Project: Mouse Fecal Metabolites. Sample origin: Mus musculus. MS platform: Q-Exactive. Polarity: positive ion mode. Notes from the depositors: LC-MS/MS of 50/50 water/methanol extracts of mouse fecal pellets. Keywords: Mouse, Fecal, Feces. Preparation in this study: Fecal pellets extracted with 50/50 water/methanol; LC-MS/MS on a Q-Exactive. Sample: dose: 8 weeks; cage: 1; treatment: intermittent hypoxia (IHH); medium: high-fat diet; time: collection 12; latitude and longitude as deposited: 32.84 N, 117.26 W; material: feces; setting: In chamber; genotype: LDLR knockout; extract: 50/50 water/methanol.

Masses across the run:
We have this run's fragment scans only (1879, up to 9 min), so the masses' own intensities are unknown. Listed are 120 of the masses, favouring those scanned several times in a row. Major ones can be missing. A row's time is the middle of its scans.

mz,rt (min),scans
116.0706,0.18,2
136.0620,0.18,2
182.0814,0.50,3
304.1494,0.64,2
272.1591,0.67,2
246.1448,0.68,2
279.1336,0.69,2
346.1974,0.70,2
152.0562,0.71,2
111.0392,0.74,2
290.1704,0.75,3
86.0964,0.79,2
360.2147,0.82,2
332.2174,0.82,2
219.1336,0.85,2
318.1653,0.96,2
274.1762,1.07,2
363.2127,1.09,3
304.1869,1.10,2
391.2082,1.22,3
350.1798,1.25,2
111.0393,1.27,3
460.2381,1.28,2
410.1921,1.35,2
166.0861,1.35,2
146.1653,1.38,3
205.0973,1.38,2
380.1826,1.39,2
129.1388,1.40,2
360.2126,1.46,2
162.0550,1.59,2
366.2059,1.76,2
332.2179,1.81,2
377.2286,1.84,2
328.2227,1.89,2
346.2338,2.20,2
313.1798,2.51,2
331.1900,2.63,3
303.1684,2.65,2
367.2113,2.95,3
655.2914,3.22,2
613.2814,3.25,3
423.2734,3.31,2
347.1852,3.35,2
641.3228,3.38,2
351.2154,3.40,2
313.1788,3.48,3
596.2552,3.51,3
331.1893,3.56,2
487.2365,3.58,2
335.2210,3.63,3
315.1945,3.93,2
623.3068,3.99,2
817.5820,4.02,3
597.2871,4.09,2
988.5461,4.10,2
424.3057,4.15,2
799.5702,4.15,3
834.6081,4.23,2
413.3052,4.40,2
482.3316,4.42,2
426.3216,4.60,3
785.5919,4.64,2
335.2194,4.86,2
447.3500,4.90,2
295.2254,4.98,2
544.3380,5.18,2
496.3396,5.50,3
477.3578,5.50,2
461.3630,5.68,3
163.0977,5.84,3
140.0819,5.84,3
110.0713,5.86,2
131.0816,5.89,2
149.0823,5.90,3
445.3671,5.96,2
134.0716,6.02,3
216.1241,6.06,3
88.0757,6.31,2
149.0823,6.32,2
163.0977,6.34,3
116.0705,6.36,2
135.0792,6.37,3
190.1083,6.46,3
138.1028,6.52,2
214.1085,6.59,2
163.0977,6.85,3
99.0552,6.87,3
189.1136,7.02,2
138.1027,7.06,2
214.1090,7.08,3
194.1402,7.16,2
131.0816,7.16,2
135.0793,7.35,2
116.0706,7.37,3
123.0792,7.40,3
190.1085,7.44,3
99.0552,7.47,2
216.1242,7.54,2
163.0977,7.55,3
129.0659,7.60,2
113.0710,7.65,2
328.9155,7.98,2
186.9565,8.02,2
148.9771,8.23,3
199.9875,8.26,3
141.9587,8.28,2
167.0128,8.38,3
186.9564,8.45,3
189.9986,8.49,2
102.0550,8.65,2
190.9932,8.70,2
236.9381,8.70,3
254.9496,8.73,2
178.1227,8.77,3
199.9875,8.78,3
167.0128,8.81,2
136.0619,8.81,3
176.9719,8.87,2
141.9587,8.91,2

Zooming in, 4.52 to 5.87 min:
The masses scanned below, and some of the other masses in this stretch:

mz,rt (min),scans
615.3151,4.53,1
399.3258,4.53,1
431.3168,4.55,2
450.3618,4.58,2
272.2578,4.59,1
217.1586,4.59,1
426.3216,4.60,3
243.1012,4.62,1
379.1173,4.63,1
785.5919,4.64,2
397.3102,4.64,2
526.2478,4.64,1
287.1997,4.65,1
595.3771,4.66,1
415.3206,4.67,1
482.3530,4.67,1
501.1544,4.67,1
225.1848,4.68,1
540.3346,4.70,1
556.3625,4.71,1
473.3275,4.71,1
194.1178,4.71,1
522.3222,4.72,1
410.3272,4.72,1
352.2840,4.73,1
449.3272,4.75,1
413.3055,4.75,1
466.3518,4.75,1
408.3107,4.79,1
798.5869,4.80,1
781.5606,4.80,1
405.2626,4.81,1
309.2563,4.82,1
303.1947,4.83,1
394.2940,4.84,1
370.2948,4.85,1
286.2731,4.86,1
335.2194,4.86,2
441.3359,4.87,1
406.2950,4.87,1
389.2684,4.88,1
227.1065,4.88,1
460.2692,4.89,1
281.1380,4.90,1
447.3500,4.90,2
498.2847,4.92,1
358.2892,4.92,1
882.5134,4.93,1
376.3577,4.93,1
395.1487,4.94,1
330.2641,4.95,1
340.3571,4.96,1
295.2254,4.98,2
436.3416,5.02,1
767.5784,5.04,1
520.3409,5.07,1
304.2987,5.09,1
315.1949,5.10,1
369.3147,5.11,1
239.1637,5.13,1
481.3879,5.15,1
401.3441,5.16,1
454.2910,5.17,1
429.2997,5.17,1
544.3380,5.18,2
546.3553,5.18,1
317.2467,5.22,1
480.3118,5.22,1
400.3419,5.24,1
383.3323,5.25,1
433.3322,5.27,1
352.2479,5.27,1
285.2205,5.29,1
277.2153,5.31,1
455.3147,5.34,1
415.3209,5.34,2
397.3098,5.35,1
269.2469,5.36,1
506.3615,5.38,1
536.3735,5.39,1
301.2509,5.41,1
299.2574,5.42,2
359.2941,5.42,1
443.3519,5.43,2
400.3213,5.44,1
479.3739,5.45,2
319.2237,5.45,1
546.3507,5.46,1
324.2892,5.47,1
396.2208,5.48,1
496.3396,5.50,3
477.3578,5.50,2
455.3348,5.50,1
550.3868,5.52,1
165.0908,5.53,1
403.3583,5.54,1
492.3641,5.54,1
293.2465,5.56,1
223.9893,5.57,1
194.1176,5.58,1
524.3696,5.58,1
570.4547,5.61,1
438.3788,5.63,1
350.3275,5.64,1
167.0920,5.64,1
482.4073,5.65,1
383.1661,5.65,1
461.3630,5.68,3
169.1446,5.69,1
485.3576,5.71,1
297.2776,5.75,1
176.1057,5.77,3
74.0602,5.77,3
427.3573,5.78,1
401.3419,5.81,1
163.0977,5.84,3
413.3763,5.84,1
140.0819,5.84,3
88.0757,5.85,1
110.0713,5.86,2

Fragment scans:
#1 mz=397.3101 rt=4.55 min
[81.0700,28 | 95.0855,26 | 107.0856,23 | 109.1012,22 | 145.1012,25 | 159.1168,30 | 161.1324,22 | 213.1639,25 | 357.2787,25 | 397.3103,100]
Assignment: The ion is C27H41O2+. (p = 1.00).
Fragment ions:
  81.0700 = C6H9+
  95.0855 = C7H11+
  107.0856 = C8H11+
  109.1012 = C8H13+
  145.1012 = C11H13+
  159.1168 = C12H15+
  161.1324 = C12H17+
  213.1639 = C16H21+ (C11H20O2 lost)
  357.2787 = C24H37O2+ (C3H4 lost)
  397.3103 = precursor

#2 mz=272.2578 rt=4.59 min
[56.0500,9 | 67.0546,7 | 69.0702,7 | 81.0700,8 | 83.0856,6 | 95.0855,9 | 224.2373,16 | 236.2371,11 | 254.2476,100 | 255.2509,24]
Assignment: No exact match. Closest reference: SPB 17:1;O2 ([M+H]+ 286.2741), shifted by -14.0157 (-CH2). 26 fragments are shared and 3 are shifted. So [M+H]+ of C16H33NO2. Likely change: one CH2 fewer (demethylated form or lower homolog). The link is tentative.
Fragment ions:
  56.0500 = C3H6N+
  67.0546 = C5H7+
  69.0702 = C5H9+
  81.0700 = C6H9+
  83.0856 = C6H11+ (C10H23NO2 lost)
  95.0855 = C7H11+
  224.2373 = C15H30N+ (CH4O2 lost)
  236.2371 = C16H30N+ (2 H2O lost)
  254.2476 = C16H32NO+ (H2O lost)

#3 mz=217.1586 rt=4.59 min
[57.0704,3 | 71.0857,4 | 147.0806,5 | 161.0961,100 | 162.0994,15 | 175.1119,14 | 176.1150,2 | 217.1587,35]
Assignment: The ion is C15H21O+. (p = 1.00).
Fragment ions:
  147.0806 = C10H11O+ (C5H10 lost)
  161.0961 = C11H13O+ (C4H8 lost)
  175.1119 = C12H15O+ (C3H6 lost)
  217.1587 = precursor

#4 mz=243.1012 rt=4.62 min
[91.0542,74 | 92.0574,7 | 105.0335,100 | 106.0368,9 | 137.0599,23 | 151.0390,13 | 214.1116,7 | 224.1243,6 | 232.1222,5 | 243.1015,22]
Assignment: The ion is C15H15O3+. (p = 1.00).
Fragment ions:
  91.0542 = C7H7+ (C8H8O3 lost)
  105.0335 = C7H5O+ (C8H10O2 lost)
  137.0599 = C8H9O2+ (C7H6O lost)
  151.0390 = C8H7O3+ (C7H8 lost)
  243.1015 = precursor

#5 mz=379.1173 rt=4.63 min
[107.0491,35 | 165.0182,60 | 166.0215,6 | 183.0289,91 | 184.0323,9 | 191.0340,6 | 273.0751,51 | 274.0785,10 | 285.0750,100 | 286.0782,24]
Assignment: Ion C22H19O6+, likely [M+H]+ of C22H18O6; structure open. (p = 1.00).
Ranked candidates for C22H18O6 [M+H]+:
  Phelligrin A, O=C1CC(c2ccc(O)cc2)Oc2cc(O)c(Cc3ccccc3O)c(O)c21, p=13%
  O=C1CC(c2ccc(O)cc2)Oc2c(Cc3ccccc3O)c(O)cc(O)c21 (in silico), p=4%
  none of these, p=83%
Fragment ions:
  107.0491 = C7H7O+
  165.0182 = C8H5O4+
  183.0289 = C8H7O5+ (C14H12O lost)
  191.0340 = C10H7O4+ (C12H12O2 lost)
  273.0751 = C15H13O5+ (C7H6O lost)
  285.0750 = C16H13O5+ (C6H6O lost)

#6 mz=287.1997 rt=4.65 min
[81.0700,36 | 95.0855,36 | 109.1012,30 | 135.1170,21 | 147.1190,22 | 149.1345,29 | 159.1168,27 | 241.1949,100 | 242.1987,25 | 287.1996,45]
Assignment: The ion is C19H27O2+. (p = 1.00).
Fragment ions:
  81.0700 = C6H9+
  95.0855 = C7H11+ (C12H16O2 lost)
  109.1012 = C8H13+ (C11H14O2 lost)
  135.1170 = C10H15+ (C9H12O2 lost)
  159.1168 = C12H15+ (C7H12O2 lost)
  241.1949 = C18H25+ (CH2O2 lost)
  287.1996 = precursor

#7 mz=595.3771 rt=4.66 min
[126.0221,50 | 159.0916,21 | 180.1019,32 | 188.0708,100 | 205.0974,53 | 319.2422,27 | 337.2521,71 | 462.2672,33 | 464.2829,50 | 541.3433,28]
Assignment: Formula C35H50N2O6, ion [M+H]+. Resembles Trp-CA (CC(CCC(=O)NC(Cc1c[nH]c2ccccc12)C(=O)O)C1CCC2C3C(O)CC4CC(O)CCC4(C)C3CC(O)C12C) but not peak for peak; possibly an isomer.
Fragment ions:
  159.0916 = C10H11N2+
  188.0708 = C11H10NO2+
  205.0974 = C11H13N2O2+
  319.2422 = C24H31+
  337.2521 = C24H33O+
  541.3433 = C35H45N2O3+ (3 H2O lost)

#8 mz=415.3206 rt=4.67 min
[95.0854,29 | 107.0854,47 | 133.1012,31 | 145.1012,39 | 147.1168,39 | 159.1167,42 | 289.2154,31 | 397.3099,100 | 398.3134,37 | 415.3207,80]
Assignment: The ion is C27H43O3+. (p = 1.00). Class: Steroids and steroid derivatives.
Fragment ions:
  95.0854 = C7H11+
  107.0854 = C8H11+
  133.1012 = C10H13+
  145.1012 = C11H13+
  147.1168 = C11H15+
  159.1167 = C12H15+
  289.2154 = C19H29O2+ (C8H14O lost)
  397.3099 = C27H41O2+ (H2O lost)
  415.3207 = precursor

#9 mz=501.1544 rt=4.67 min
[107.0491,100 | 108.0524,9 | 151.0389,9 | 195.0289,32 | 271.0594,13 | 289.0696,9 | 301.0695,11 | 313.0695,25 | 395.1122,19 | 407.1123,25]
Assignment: Ion C29H25O8+, likely [M+H]+ of C29H24O8; structure open. (p = 0.97).
Ranked candidates for C29H24O8 [M+H]+:
  gericudranin D, O=C1c2c(O)c(Cc3ccc(O)cc3)c(O)c(Cc3ccc(O)cc3)c2OC(c2ccc(O)cc2)C1O, p=13%
  none of these, p=87%
Fragment ions:
  107.0491 = C7H7O+
  151.0389 = C8H7O3+
  195.0289 = C9H7O5+
  271.0594 = C15H11O5+
  289.0696 = C15H13O6+
  301.0695 = C16H13O6+
  313.0695 = C17H13O6+ (C12H12O2 lost)
  395.1122 = C22H19O7+ (C7H6O lost)
  407.1123 = C23H19O7+ (C6H6O lost)

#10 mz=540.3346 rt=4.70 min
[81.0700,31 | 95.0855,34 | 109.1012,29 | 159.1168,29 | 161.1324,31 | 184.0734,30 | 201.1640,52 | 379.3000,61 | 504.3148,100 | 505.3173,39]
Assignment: Formula only (level 4): C29H49NO6S, [M+H]+.
Fragment ions:
  81.0700 = C6H9+
  95.0855 = C7H11+
  109.1012 = C8H13+
  159.1168 = C12H15+
  161.1324 = C12H17+
  201.1640 = C15H21+
  504.3148 = C29H46NO4S+ (2 H2O lost)

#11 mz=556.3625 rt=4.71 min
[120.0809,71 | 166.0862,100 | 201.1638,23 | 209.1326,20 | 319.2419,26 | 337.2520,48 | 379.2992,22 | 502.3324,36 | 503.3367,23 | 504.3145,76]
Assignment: Tentative: Phe-CA (C33H49NO6, [M+H]+), c1(CC(NC(=O)CCC(C)C2CCC3C4C(O)CC5CC(O)CCC5(C)C4CC(O)C23C)C(=O)O)ccccc1, or a close isomer. The isomer Phe-gMCA (CC(CCC(=O)NC(Cc1ccccc1)C(=O)O)C1CCC2C3C(O)C(O)C4CC(O)CCC4(C)C3CCC12C) fits about as well.
Fragment ions:
  120.0809 = C8H10N+
  166.0862 = C9H12NO2+
  201.1638 = C15H21+
  209.1326 = C16H17+
  319.2419 = C24H31+
  337.2520 = C24H33O+
  502.3324 = C33H44NO3+ (3 H2O lost)

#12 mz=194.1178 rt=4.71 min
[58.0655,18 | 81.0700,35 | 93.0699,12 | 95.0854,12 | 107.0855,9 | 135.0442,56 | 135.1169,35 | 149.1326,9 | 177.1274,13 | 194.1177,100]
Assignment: The ion is C11H16NO2+. (p = 1.00).
Fragment ions:
  58.0655 = C3H8N+ (C8H8O2 lost)
  81.0700 = C6H9+ (C5H7NO2 lost)
  93.0699 = C7H9+ (C4H7NO2 lost)
  95.0854 = C7H11+ (C4H5NO2 lost)
  107.0855 = C8H11+ (C3H5NO2 lost)
  135.0442 = C8H7O2+ (C3H9N lost)
  135.1169 = C10H15+ (CHNO2 lost)
  194.1177 = precursor

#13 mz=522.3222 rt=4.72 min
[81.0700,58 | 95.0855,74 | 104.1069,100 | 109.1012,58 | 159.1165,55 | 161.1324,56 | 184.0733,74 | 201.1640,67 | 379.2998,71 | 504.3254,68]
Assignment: Comes out with scan 10, and together they fit one molecule, C29H49NO6S, as [M+H]+ there and [M+H-H2O]+ here. The ion is then C29H48NO5S+.
Fragment ions:
  81.0700 = C6H9+
  95.0855 = C7H11+
  109.1012 = C8H13+
  159.1165 = C12H15+
  161.1324 = C12H17+
  201.1640 = C15H21+
  379.2998 = C27H39O+

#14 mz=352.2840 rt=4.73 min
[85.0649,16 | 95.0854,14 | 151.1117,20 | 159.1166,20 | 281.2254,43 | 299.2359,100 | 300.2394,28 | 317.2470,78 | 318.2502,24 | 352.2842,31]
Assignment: The ion is C21H38NO3+. (p = 1.00).
Fragment ions:
  85.0649 = C5H9O+
  95.0854 = C7H11+
  151.1117 = C10H15O+
  159.1166 = C12H15+
  281.2254 = C21H29+
  299.2359 = C21H31O+ (2 H2O + NH3 lost)
  317.2470 = C21H33O2+ (H2O + NH3 lost)
  352.2842 = precursor

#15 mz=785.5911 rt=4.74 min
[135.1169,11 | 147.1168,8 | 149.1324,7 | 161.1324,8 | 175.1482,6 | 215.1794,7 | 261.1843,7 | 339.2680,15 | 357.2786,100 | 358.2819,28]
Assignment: The ion is C48H81O8+. (p = 1.00).
Fragment ions:
  135.1169 = C10H15+
  147.1168 = C11H15+
  149.1324 = C11H17+
  161.1324 = C12H17+
  175.1482 = C13H19+
  215.1794 = C16H23+
  261.1843 = C17H25O2+
  339.2680 = C24H35O+
  357.2786 = C24H37O2+

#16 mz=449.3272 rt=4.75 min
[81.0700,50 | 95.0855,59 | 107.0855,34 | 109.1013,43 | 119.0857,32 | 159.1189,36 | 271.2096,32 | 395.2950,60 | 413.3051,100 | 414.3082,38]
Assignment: The ion is C27H45O5+. (p = 1.00). Class: Steroids and steroid derivatives.
Fragment ions:
  81.0700 = C6H9+
  95.0855 = C7H11+
  107.0855 = C8H11+
  109.1013 = C8H13+
  119.0857 = C9H11+
  395.2950 = C27H39O2+ (3 H2O lost)
  413.3051 = C27H41O3+ (2 H2O lost)

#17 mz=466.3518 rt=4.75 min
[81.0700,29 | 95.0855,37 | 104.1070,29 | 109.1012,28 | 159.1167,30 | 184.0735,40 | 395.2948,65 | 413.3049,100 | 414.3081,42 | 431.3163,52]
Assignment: Level 4: C27H48NO5+.
Fragment ions:
  81.0700 = C6H9+
  95.0855 = C7H11+
  104.1070 = C5H14NO+
  109.1012 = C8H13+
  159.1167 = C12H15+
  395.2948 = C27H39O2+
  413.3049 = C27H41O3+ (2 H2O + NH3 lost)
  431.3163 = C27H43O4+ (H2O + NH3 lost)

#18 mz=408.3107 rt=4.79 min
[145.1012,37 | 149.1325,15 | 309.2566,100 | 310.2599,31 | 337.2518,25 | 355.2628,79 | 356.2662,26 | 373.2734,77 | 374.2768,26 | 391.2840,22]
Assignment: C24H38O4, [M+NH4]+: 12-Ketolithocholic acid or an isomer (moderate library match). CC(CCC(=O)O)C1CCC2C3CCC4CC(O)CCC4(C)C3CC(=O)C12C.
Fragment ions:
  145.1012 = C11H13+
  149.1325 = C11H17+
  309.2566 = C23H33+
  337.2518 = C24H33O+
  355.2628 = C24H35O2+ (2 H2O + NH3 lost)
  373.2734 = C24H37O3+ (H2O + NH3 lost)
  391.2840 = C24H39O4+ (NH3 lost)

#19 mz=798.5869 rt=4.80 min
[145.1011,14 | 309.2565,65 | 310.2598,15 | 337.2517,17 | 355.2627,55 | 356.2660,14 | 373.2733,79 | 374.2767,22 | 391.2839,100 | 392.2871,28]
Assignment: Appears at about the same time as scan 18, and the two masses fit one molecule, C24H38O4, as [M+NH4]+ there and [2M+NH4]+ here. The ion is then C48H80NO8+.
Fragment ions:
  145.1011 = C11H13+
  309.2565 = C23H33+
  337.2517 = C24H33O+
  355.2627 = C24H35O2+
  373.2733 = C24H37O3+
  391.2839 = C24H39O4+

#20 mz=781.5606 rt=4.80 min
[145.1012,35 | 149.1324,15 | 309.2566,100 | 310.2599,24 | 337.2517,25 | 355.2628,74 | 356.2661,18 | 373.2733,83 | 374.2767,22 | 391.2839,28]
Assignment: Elutes with scan 18, and together they fit one molecule, C24H38O4, as [M+NH4]+ there and [2M+H]+ here. So this ion is probably C48H77O8+.
Fragment ions:
  145.1012 = C11H13+
  149.1324 = C11H17+
  309.2566 = C23H33+
  337.2517 = C24H33O+
  355.2628 = C24H35O2+
  373.2733 = C24H37O3+
  391.2839 = C24H39O4+

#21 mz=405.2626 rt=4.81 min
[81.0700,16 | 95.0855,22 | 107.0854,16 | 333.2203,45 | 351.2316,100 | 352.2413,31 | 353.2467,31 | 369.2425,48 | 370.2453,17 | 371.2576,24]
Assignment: The ion is C24H37O5+. (p = 1.00). Class: Steroids and steroid derivatives.
Fragment ions:
  81.0700 = C6H9+
  95.0855 = C7H11+
  107.0854 = C8H11+
  333.2203 = C24H29O+
  351.2316 = C24H31O2+ (3 H2O lost)
  352.2413 = C24H32O2+•
  369.2425 = C24H33O3+ (2 H2O lost)

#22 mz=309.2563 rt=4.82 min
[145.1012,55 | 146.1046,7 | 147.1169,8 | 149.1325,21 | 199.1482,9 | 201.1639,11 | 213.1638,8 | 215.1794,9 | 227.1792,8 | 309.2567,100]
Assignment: The ion is C23H33+. May be an in-source fragment. (p = 0.90).
Fragment ions:
  145.1012 = C11H13+ (C12H20 lost)
  147.1169 = C11H15+ (C12H18 lost)
  149.1325 = C11H17+ (C12H16 lost)
  199.1482 = C15H19+ (C8H14 lost)
  201.1639 = C15H21+ (C8H12 lost)
  213.1638 = C16H21+ (C7H12 lost)
  215.1794 = C16H23+ (C7H10 lost)
  227.1792 = C17H23+ (C6H10 lost)
  309.2567 = precursor

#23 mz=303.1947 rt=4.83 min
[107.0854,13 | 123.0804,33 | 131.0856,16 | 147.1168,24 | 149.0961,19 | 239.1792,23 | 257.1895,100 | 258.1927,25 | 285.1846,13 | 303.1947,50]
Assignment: Ion C19H27O3+, likely [M+H]+ of C19H26O3; structure open. (p = 0.93).
Ranked candidates for C19H26O3 [M+H]+:
  CC12CCCC3(OC1=O)C2CCC12CC(=O)C(CCC13C)C2, p=13%
  CC12CCCC3(COC1=O)C1CCC4CC1(CCC23)CC4=O, p=11%
  none of these, p=76%
Fragment ions:
  107.0854 = C8H11+ (C11H16O3 lost)
  123.0804 = C8H11O+ (C11H16O2 lost)
  131.0856 = C10H11+ (C9H16O3 lost)
  147.1168 = C11H15+ (C8H12O3 lost)
  149.0961 = C10H13O+ (C9H14O2 lost)
  239.1792 = C18H23+ (CH2O2 + H2O lost)
  257.1895 = C18H25O+ (CH2O2 lost)
  285.1846 = C19H25O2+ (H2O lost)
  303.1947 = precursor

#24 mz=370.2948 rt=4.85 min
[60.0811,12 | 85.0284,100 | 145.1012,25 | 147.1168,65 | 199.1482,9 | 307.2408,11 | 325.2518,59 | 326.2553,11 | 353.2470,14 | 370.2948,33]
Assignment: [M+H]+ of CAR 14:1, C21H39NO4 (rule-based lipid annotation).
Fragment ions:
  60.0811 = C3H10N+
  85.0284 = C4H5O2+
  145.1012 = C11H13+
  147.1168 = C11H15+
  199.1482 = C15H19+
  370.2948 = precursor

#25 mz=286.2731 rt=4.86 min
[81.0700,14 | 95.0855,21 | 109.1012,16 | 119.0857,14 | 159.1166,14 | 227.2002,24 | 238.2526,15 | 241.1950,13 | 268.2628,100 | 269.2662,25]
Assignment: Ion C17H36NO2+, likely [M+H]+ of C17H35NO2; structure open. (p = 0.91).
Fragment ions:
  81.0700 = C6H9+
  95.0855 = C7H11+
  109.1012 = C8H13+
  119.0857 = C9H11+
  227.2002 = C14H27O2+ (C3H9N lost)
  238.2526 = C16H32N+ (CH4O2 lost)
  268.2628 = C17H34NO+ (H2O lost)

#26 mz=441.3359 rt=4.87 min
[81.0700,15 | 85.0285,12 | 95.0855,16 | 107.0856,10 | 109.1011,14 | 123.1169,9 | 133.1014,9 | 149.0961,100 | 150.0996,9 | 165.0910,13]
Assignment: The ion is C29H45O3+. (p = 1.00).
Ranked candidates:
  13'-hydroxy-alpha-tocotrienol, CC(=CCCC(C)=CCCC(C)=CCCC1(C)CCc2c(C)c(O)c(C)c(C)c2O1)CO as [M+H]+, p=10%
  CC(C)C1=C2C3CCC4C(C)(CCC5C(C)(C)C(O)CCC54C)C3CCC2(C=O)CC1=O as [M+H]+, p=6%
  CC(=CCCC(C)=CCCC(C)=CCCC(C)(O)CCc1c(C)c(O)c(C)c(C)c1O)CO as [M+H-H2O]+, p=4%
  CC1C(=O)CCC2C3(C)CCC4CC5CC(C)(C)CCC5(C)CC4(C)C3C(=O)CC12C=O as [M+H]+, p=3%
  none of these, p=77%
Fragment ions:
  81.0700 = C6H9+
  85.0285 = C4H5O2+
  95.0855 = C7H11+
  107.0856 = C8H11+
  109.1011 = C8H13+
  123.1169 = C9H15+
  133.1014 = C10H13+
  149.0961 = C10H13O+
  165.0910 = C10H13O2+

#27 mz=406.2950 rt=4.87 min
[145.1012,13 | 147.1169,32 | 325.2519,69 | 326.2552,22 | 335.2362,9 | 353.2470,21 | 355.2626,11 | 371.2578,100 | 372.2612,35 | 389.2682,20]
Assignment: Ion C24H40NO4+, likely [M+NH4]+ of C24H36O4; structure open. (p = 0.98).
Ranked candidates for C24H36O4 [M+NH4]+:
  3,12-Diketocholanic acid, CC(CCC(=O)O)C1CCC2C3CCC4CC(=O)CCC4(C)C3CC(=O)C12C, p=45%
  3,7-Diketocholanic acid, CC(CCC(=O)O)C1CCC2C3C(=O)CC4CC(=O)CCC4(C)C3CCC12C, p=7%
  none of these, p=48%
Fragment ions:
  145.1012 = C11H13+
  147.1169 = C11H15+
  325.2519 = C23H33O+
  335.2362 = C24H31O+
  353.2470 = C24H33O2+ (2 H2O + NH3 lost)
  371.2578 = C24H35O3+ (H2O + NH3 lost)
  389.2682 = C24H37O4+ (NH3 lost)

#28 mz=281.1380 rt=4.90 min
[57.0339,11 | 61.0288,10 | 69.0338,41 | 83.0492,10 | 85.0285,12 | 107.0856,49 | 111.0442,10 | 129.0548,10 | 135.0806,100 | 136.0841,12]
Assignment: The ion is C15H21O5+. (p = 1.00).
Ranked candidates for C15H22O6 [M+H-H2O]+:
  Cc1ccc(C2OC(CO)C(O)C(C(O)CO)O2)cc1C, p=27%
  Cc1ccc(C2OCC(O)C(C(O)C(O)CO)O2)cc1C, p=9%
  Cc1ccc(C2OCC(O)C(C(O)C(O)CO)O2)c(C)c1, p=7%
  none of these, p=57%
Fragment ions:
  57.0339 = C3H5O+
  61.0288 = C2H5O2+
  69.0338 = C4H5O+
  83.0492 = C5H7O+ (C10H14O4 lost)
  85.0285 = C4H5O2+ (C11H16O3 lost)
  107.0856 = C8H11+ (C7H10O5 lost)
  111.0442 = C6H7O2+ (C9H14O3 lost)
  129.0548 = C6H9O3+ (C9H12O2 lost)
  135.0806 = C9H11O+ (C6H10O4 lost)

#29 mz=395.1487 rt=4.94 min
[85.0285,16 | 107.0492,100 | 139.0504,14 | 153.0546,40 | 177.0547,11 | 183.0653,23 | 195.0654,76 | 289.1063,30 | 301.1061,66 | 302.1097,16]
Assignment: Ion C23H23O6+, likely [M+H]+ of C23H22O6; structure open. (p = 1.00). Class: Diarylheptanoids.
Ranked candidates for C23H22O6 [M+H]+:
  COc1cc(O)c(Cc2ccccc2O)c(O)c1C(=O)CCc1ccc(O)cc1, p=47%
  none of these, p=53%
Fragment ions:
  85.0285 = C4H5O2+
  107.0492 = C7H7O+
  153.0546 = C8H9O3+
  177.0547 = C10H9O3+
  183.0653 = C9H11O4+
  195.0654 = C10H11O4+
  289.1063 = C16H17O5+ (C7H6O lost)
  301.1061 = C17H17O5+ (C6H6O lost)

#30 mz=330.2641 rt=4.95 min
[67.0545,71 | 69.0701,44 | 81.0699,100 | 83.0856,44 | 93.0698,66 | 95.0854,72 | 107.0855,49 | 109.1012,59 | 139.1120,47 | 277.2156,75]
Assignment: The ion is C18H36NO4+. (p = 1.00).
Fragment ions:
  67.0545 = C5H7+
  69.0701 = C5H9+
  81.0699 = C6H9+
  83.0856 = C6H11+
  93.0698 = C7H9+
  95.0854 = C7H11+
  107.0855 = C8H11+
  109.1012 = C8H13+
  139.1120 = C9H15O+ (C9H21NO3 lost)
  277.2156 = C18H29O2+ (2 H2O + NH3 lost)

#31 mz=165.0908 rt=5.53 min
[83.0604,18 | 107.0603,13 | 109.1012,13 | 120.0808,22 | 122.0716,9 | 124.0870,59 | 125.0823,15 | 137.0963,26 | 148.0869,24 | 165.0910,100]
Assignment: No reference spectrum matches. No confident formula. Losses from the precursor: CO to 137.0963. Fragments with one fitting formula: 120.0808 C8H10N+, 109.1012 C8H13+, 107.0603 C6H7N2+. Possible markers: 120.0808 (phenylalanine immonium).

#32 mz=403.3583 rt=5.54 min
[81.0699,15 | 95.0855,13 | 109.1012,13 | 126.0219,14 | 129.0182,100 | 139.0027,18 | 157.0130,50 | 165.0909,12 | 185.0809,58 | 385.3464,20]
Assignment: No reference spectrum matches. No confident formula. Losses from the precursor: H2O to 385.3464. Fragments with one fitting formula: 109.1012 C8H13+, 95.0855 C7H11+, 81.0699 C6H9+.

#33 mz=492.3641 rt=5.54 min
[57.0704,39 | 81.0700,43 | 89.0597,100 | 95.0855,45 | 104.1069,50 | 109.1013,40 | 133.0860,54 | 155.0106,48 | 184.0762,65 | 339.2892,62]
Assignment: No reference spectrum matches. No confident formula. Fragments with one fitting formula: 109.1013 C8H13+, 104.1069 C5H14NO+, 95.0855 C7H11+, 89.0597 C4H9O2+, 81.0700 C6H9+, 57.0704 C4H9+. Possible markers: 104.1069 (choline), 89.0597 (polyethylene glycol unit).

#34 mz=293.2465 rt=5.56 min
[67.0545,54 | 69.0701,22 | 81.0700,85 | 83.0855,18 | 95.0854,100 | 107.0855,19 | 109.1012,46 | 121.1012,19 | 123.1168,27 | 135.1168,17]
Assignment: A weak lead: FA 18:3 methyl ester, C19H32O2, [M+H]+. (p = 0.58).
Fragment ions:
  67.0545 = C5H7+
  69.0701 = C5H9+
  81.0700 = C6H9+
  83.0855 = C6H11+
  95.0854 = C7H11+ (C12H22O2 lost)
  107.0855 = C8H11+ (C11H22O2 lost)
  109.1012 = C8H13+ (C11H20O2 lost)
  121.1012 = C9H13+ (C10H20O2 lost)
  123.1168 = C9H15+ (C10H18O2 lost)
  135.1168 = C10H15+ (C9H18O2 lost)

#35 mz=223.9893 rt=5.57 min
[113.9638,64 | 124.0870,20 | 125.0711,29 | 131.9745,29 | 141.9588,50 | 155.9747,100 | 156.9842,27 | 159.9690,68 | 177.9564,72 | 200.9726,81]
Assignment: Likely inorganic or metal-containing ion. (p = 0.80)

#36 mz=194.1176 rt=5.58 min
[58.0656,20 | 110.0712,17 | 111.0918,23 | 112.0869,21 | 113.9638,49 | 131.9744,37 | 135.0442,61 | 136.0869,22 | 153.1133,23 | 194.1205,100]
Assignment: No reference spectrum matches. No confident formula. Losses from the precursor: C3H9N to 135.0442. Fragments with one fitting formula: 58.0656 C3H8N+.

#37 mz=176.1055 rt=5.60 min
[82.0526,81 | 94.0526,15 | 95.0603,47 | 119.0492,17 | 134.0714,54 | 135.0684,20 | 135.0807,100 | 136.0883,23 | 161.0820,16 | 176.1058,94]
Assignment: Tentative composition C11H14NO+. The call may need more than this one scan. (p = 0.58).
Fragment ions:
  119.0492 = C8H7O+ (C3H7N lost)
  134.0714 = C9H10O+•
  135.0684 = C8H9NO+•
  135.0807 = C9H11O+ (C2H3N lost)
  136.0883 = C9H12O+•
  176.1058 = precursor

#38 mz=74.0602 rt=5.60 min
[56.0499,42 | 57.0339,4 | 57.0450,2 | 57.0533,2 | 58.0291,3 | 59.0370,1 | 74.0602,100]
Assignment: Ion C3H8NO+, likely [M+H]+ of C3H7NO; structure open. (p = 0.96).
Ranked candidates for C3H7NO [M+H]+:
  Aminoacetone, CC(=O)CN, p=42%
  Acetone oxime, CC(C)=NO, p=6%
  N-Methylacetamide, CNC(C)=O, p=3%
  3-Aminopropanal, NCCC=O, p=3%
  none of these, p=46%
Fragment ions:
  56.0499 = C3H6N+ (H2O lost)
  57.0339 = C3H5O+ (NH3 lost)
  58.0291 = C2H4NO+ (CH4 lost)
  74.0602 = precursor

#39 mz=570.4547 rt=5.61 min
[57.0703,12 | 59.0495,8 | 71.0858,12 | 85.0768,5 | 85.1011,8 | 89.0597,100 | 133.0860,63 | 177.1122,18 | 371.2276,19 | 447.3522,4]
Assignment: Ion C29H64NO9+, likely [M+NH4]+ of C29H60O9; structure open. (p = 0.99). Class: Organooxygen compounds.
Ranked candidates for C29H60O9 [M+NH4]+:
  CCCCCCCCCCCCCOCCOCCOCCOCCOCCOCCOCCOCCO, p=22%
  CCCCCCCCCCCC(C)OCCOCCOCCOCCOCCOCCOCCOCCO, p=15%
  none of these, p=63%
Fragment ions:
  57.0703 = C4H9+
  59.0495 = C3H7O+
  71.0858 = C5H11+
  85.1011 = C6H13+
  89.0597 = C4H9O2+
  133.0860 = C6H13O3+
  177.1122 = C8H17O4+
  371.2276 = C16H35O9+ (C13H29N lost)

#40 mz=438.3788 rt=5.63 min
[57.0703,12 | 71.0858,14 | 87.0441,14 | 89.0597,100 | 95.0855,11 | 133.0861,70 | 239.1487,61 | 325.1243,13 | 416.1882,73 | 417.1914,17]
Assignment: Tentative composition C23H52NO6+. (p = 0.56).
Fragment ions:
  57.0703 = C4H9+
  71.0858 = C5H11+
  87.0441 = C4H7O2+
  95.0855 = C7H11+
  239.1487 = C10H23O6+ (C13H29N lost)

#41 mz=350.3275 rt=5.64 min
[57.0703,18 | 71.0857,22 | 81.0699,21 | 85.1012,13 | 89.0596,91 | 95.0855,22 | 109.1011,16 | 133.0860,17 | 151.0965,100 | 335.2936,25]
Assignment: Tentatively 2-[2-(2-tridecoxyethoxy)ethoxy]ethanol, CCCCCCCCCCCCCOCCOCCOCCO or a related isomer (C19H40O4, [M+NH4]+). (p = 0.51).
Ranked candidates for C19H40O4 [M+NH4]+:
  2-[2-(2-tridecoxyethoxy)ethoxy]ethanol, CCCCCCCCCCCCCOCCOCCOCCO, p=38%
  2-[2-(2-tridecan-2-yloxyethoxy)ethoxy]ethanol, CCCCCCCCCCCC(C)OCCOCCOCCO, p=5%
  2-[2-[2-(11-methyldodecoxy)ethoxy]ethoxy]ethanol, CC(C)CCCCCCCCCCOCCOCCOCCO, p=4%
  none of these, p=53%
Fragment ions:
  57.0703 = C4H9+
  71.0857 = C5H11+
  81.0699 = C6H9+
  85.1012 = C6H13+
  95.0855 = C7H11+
  109.1011 = C8H13+
  151.0965 = C6H15O4+ (C13H29N lost)

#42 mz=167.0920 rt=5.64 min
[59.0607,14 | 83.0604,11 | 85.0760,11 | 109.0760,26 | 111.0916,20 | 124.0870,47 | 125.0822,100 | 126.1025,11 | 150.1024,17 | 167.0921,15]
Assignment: Ion C7H11N4O+, likely [M+H]+ of C7H10N4O; structure open. (p = 0.88).
Ranked candidates for C7H10N4O [M+H]+:
  CC(=O)Nc1nc(C)nc(C)n1 (in silico), p=9%
  CC(=O)Nc1nnc(C)c(C)n1 (in silico), p=5%
  N-(4-amino-2-methylpyrimidin-5-yl)acetamide, CC(=O)Nc1cnc(C)nc1N, p=4%
  none of these, p=82%
Fragment ions:
  59.0607 = C2H7N2+ (C5H4N2O lost)
  83.0604 = C4H7N2+ (C3H4N2O lost)
  85.0760 = C4H9N2+ (C3H2N2O lost)
  109.0760 = C6H9N2+ (CH2N2O lost)
  111.0916 = C6H11N2+ (CN2O lost)
  124.0870 = C6H10N3+ (HNCO lost)
  125.0822 = C5H9N4+ (C2H2O lost)
  167.0921 = precursor

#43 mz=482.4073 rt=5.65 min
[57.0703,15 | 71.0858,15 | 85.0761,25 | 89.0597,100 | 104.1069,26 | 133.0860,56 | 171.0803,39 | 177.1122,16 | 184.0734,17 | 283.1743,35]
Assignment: Tentative composition C25H56NO7+. (p = 0.76).
Fragment ions:
  57.0703 = C4H9+
  71.0858 = C5H11+
  283.1743 = C12H27O7+ (C13H29N lost)

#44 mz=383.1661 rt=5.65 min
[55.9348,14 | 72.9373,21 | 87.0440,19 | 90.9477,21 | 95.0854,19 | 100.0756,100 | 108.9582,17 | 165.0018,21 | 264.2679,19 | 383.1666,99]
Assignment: Likely iron adduct ion: FeC14H35N2O4S+. (p = 0.77)

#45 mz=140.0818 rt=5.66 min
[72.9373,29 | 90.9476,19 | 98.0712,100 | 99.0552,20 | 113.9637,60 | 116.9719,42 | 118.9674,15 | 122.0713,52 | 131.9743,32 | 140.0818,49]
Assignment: Ion C6H10N3O+, likely [M+H]+ of C6H9N3O; structure open.

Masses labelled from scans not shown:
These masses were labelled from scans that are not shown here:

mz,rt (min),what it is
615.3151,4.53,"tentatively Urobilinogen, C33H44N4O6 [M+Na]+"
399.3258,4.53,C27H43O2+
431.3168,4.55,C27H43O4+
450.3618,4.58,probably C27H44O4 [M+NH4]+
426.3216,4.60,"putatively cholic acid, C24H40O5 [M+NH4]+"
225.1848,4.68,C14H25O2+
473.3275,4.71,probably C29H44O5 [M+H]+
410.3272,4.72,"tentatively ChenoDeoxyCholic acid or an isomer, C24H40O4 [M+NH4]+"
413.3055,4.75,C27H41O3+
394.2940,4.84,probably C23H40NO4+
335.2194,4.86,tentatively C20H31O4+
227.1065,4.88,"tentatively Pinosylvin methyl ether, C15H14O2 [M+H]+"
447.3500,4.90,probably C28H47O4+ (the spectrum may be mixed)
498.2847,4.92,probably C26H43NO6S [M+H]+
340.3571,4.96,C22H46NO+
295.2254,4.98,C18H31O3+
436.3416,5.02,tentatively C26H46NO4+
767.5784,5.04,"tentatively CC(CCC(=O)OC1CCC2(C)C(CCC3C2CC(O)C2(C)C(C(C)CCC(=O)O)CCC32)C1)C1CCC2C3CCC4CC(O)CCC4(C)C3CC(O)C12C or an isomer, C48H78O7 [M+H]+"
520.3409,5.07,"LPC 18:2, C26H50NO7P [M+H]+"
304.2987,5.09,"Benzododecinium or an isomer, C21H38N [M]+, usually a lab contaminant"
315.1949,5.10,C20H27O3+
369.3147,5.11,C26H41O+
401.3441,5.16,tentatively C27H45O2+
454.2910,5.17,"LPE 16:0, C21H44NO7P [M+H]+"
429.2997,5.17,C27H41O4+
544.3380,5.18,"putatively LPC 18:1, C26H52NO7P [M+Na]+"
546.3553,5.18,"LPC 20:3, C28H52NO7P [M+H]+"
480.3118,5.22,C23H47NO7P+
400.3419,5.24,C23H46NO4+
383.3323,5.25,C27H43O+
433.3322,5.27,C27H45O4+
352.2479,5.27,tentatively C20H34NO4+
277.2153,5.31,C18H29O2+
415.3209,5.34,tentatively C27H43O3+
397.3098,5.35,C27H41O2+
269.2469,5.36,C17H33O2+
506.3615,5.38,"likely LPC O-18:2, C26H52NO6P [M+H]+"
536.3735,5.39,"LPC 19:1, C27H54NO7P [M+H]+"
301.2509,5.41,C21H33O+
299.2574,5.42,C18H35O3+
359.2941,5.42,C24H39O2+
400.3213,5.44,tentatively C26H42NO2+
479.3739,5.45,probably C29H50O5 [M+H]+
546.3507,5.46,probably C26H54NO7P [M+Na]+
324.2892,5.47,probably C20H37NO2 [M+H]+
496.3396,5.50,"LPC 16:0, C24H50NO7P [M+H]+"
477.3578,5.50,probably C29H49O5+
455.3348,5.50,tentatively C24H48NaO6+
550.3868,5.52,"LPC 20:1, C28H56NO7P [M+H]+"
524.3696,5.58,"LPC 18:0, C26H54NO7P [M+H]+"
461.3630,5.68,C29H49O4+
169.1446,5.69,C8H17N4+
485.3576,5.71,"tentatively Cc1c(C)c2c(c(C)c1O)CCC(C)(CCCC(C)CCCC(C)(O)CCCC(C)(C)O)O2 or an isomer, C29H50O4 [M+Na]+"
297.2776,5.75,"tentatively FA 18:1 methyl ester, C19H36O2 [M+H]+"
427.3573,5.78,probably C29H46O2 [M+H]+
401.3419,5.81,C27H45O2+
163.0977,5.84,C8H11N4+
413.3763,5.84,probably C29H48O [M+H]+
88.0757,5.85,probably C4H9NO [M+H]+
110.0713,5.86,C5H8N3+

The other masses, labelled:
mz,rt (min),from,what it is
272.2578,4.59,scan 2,probably C16H33NO2 [M+H]+
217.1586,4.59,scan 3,C15H21O+
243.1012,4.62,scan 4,C15H15O3+
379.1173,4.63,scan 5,probably C22H18O6 [M+H]+
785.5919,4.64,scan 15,C48H81O8+
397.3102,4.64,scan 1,C27H41O2+
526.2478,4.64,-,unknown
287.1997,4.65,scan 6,C19H27O2+
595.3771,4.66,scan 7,"tentatively Trp-CA or an isomer, C35H50N2O6 [M+H]+"
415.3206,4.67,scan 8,C27H43O3+
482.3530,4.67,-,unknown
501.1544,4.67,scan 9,probably C29H24O8 [M+H]+
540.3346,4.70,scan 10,probably C29H49NO6S [M+H]+
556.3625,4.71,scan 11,"tentatively Phe-CA or an isomer, C33H49NO6 [M+H]+"
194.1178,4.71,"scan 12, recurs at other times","C11H16NO2+ (perhaps background, or a peak's tail)"
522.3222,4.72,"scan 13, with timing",probably [M+H-H2O]+ of the molecule that gives 540.3346 (C29H49NO6S)
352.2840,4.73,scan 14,C21H38NO3+
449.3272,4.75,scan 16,C27H45O5+
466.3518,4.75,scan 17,C27H48NO5+
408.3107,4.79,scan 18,"tentatively 12-Ketolithocholic acid or an isomer, C24H38O4 [M+NH4]+"
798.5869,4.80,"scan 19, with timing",probably [2M+NH4]+ of the molecule that gives 408.3107 (tentatively 12-Ketolithocholic acid or an isomer)
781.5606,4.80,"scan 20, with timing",probably [2M+H]+ of the molecule that gives 408.3107 (tentatively 12-Ketolithocholic acid or an isomer)
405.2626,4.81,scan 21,C24H37O5+
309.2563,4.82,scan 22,probably C23H33+
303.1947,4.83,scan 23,probably C19H26O3 [M+H]+
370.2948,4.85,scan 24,"CAR 14:1, C21H39NO4 [M+H]+"
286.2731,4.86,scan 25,probably C17H35NO2 [M+H]+
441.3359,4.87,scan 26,C29H45O3+
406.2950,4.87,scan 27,probably C24H36O4 [M+NH4]+
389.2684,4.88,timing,probably [M+H]+ of the molecule that gives 406.2950 (C24H36O4)
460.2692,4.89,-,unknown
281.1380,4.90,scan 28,C15H21O5+
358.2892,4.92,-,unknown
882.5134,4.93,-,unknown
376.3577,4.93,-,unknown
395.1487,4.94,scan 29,probably C23H22O6 [M+H]+
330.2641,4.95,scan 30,C18H36NO4+
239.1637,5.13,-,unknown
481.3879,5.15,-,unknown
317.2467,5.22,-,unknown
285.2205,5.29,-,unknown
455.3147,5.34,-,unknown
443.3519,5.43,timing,probably [M+H-2H2O]+ of the molecule that gives 479.3739 (C29H50O5)
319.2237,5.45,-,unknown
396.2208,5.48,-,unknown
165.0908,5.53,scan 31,unknown
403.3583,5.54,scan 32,unknown
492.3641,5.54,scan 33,unknown
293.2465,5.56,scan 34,"tentatively FA 18:3 methyl ester, C19H32O2 [M+H]+"
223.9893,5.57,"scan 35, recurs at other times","probably an inorganic or metal-containing ion (perhaps background, or a peak's tail)"
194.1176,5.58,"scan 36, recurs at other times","unknown (perhaps background, or a peak's tail)"
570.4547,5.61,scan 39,probably C29H60O9 [M+NH4]+
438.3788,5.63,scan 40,tentatively C23H52NO6+
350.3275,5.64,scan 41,"tentatively 2-[2-(2-tridecoxyethoxy)ethoxy]ethanol or an isomer, C19H40O4 [M+NH4]+, usually a lab contaminant"
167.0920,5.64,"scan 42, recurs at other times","probably C7H10N4O [M+H]+ (perhaps background, or a peak's tail)"
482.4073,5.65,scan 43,tentatively C25H56NO7+
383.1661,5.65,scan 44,probably an iron adduct ion
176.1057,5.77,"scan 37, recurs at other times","tentatively C11H14NO+ (perhaps background, or a peak's tail)"
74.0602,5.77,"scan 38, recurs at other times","probably C3H7NO [M+H]+ (perhaps background, or a peak's tail)"
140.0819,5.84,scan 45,probably C6H9N3O [M+H]+

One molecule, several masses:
- At 4.70 min, 2 masses probably come from one molecule, C29H49NO6S: 540.3346 [M+H]+ and 522.3222 [M+H-H2O]+.
- At 4.79 min, 3 masses probably come from one molecule, tentatively 12-Ketolithocholic acid or an isomer (C24H38O4): 408.3107 [M+NH4]+, 781.5606 [2M+H]+ and 798.5869 [2M+NH4]+.
- At 4.87 min, 2 masses probably come from one molecule, C24H36O4: 406.2950 [M+NH4]+ and 389.2684 [M+H]+.
- At 5.45 min, 2 masses probably come from one molecule, C29H50O5: 479.3739 [M+H]+ and 443.3519 [M+H-2H2O]+.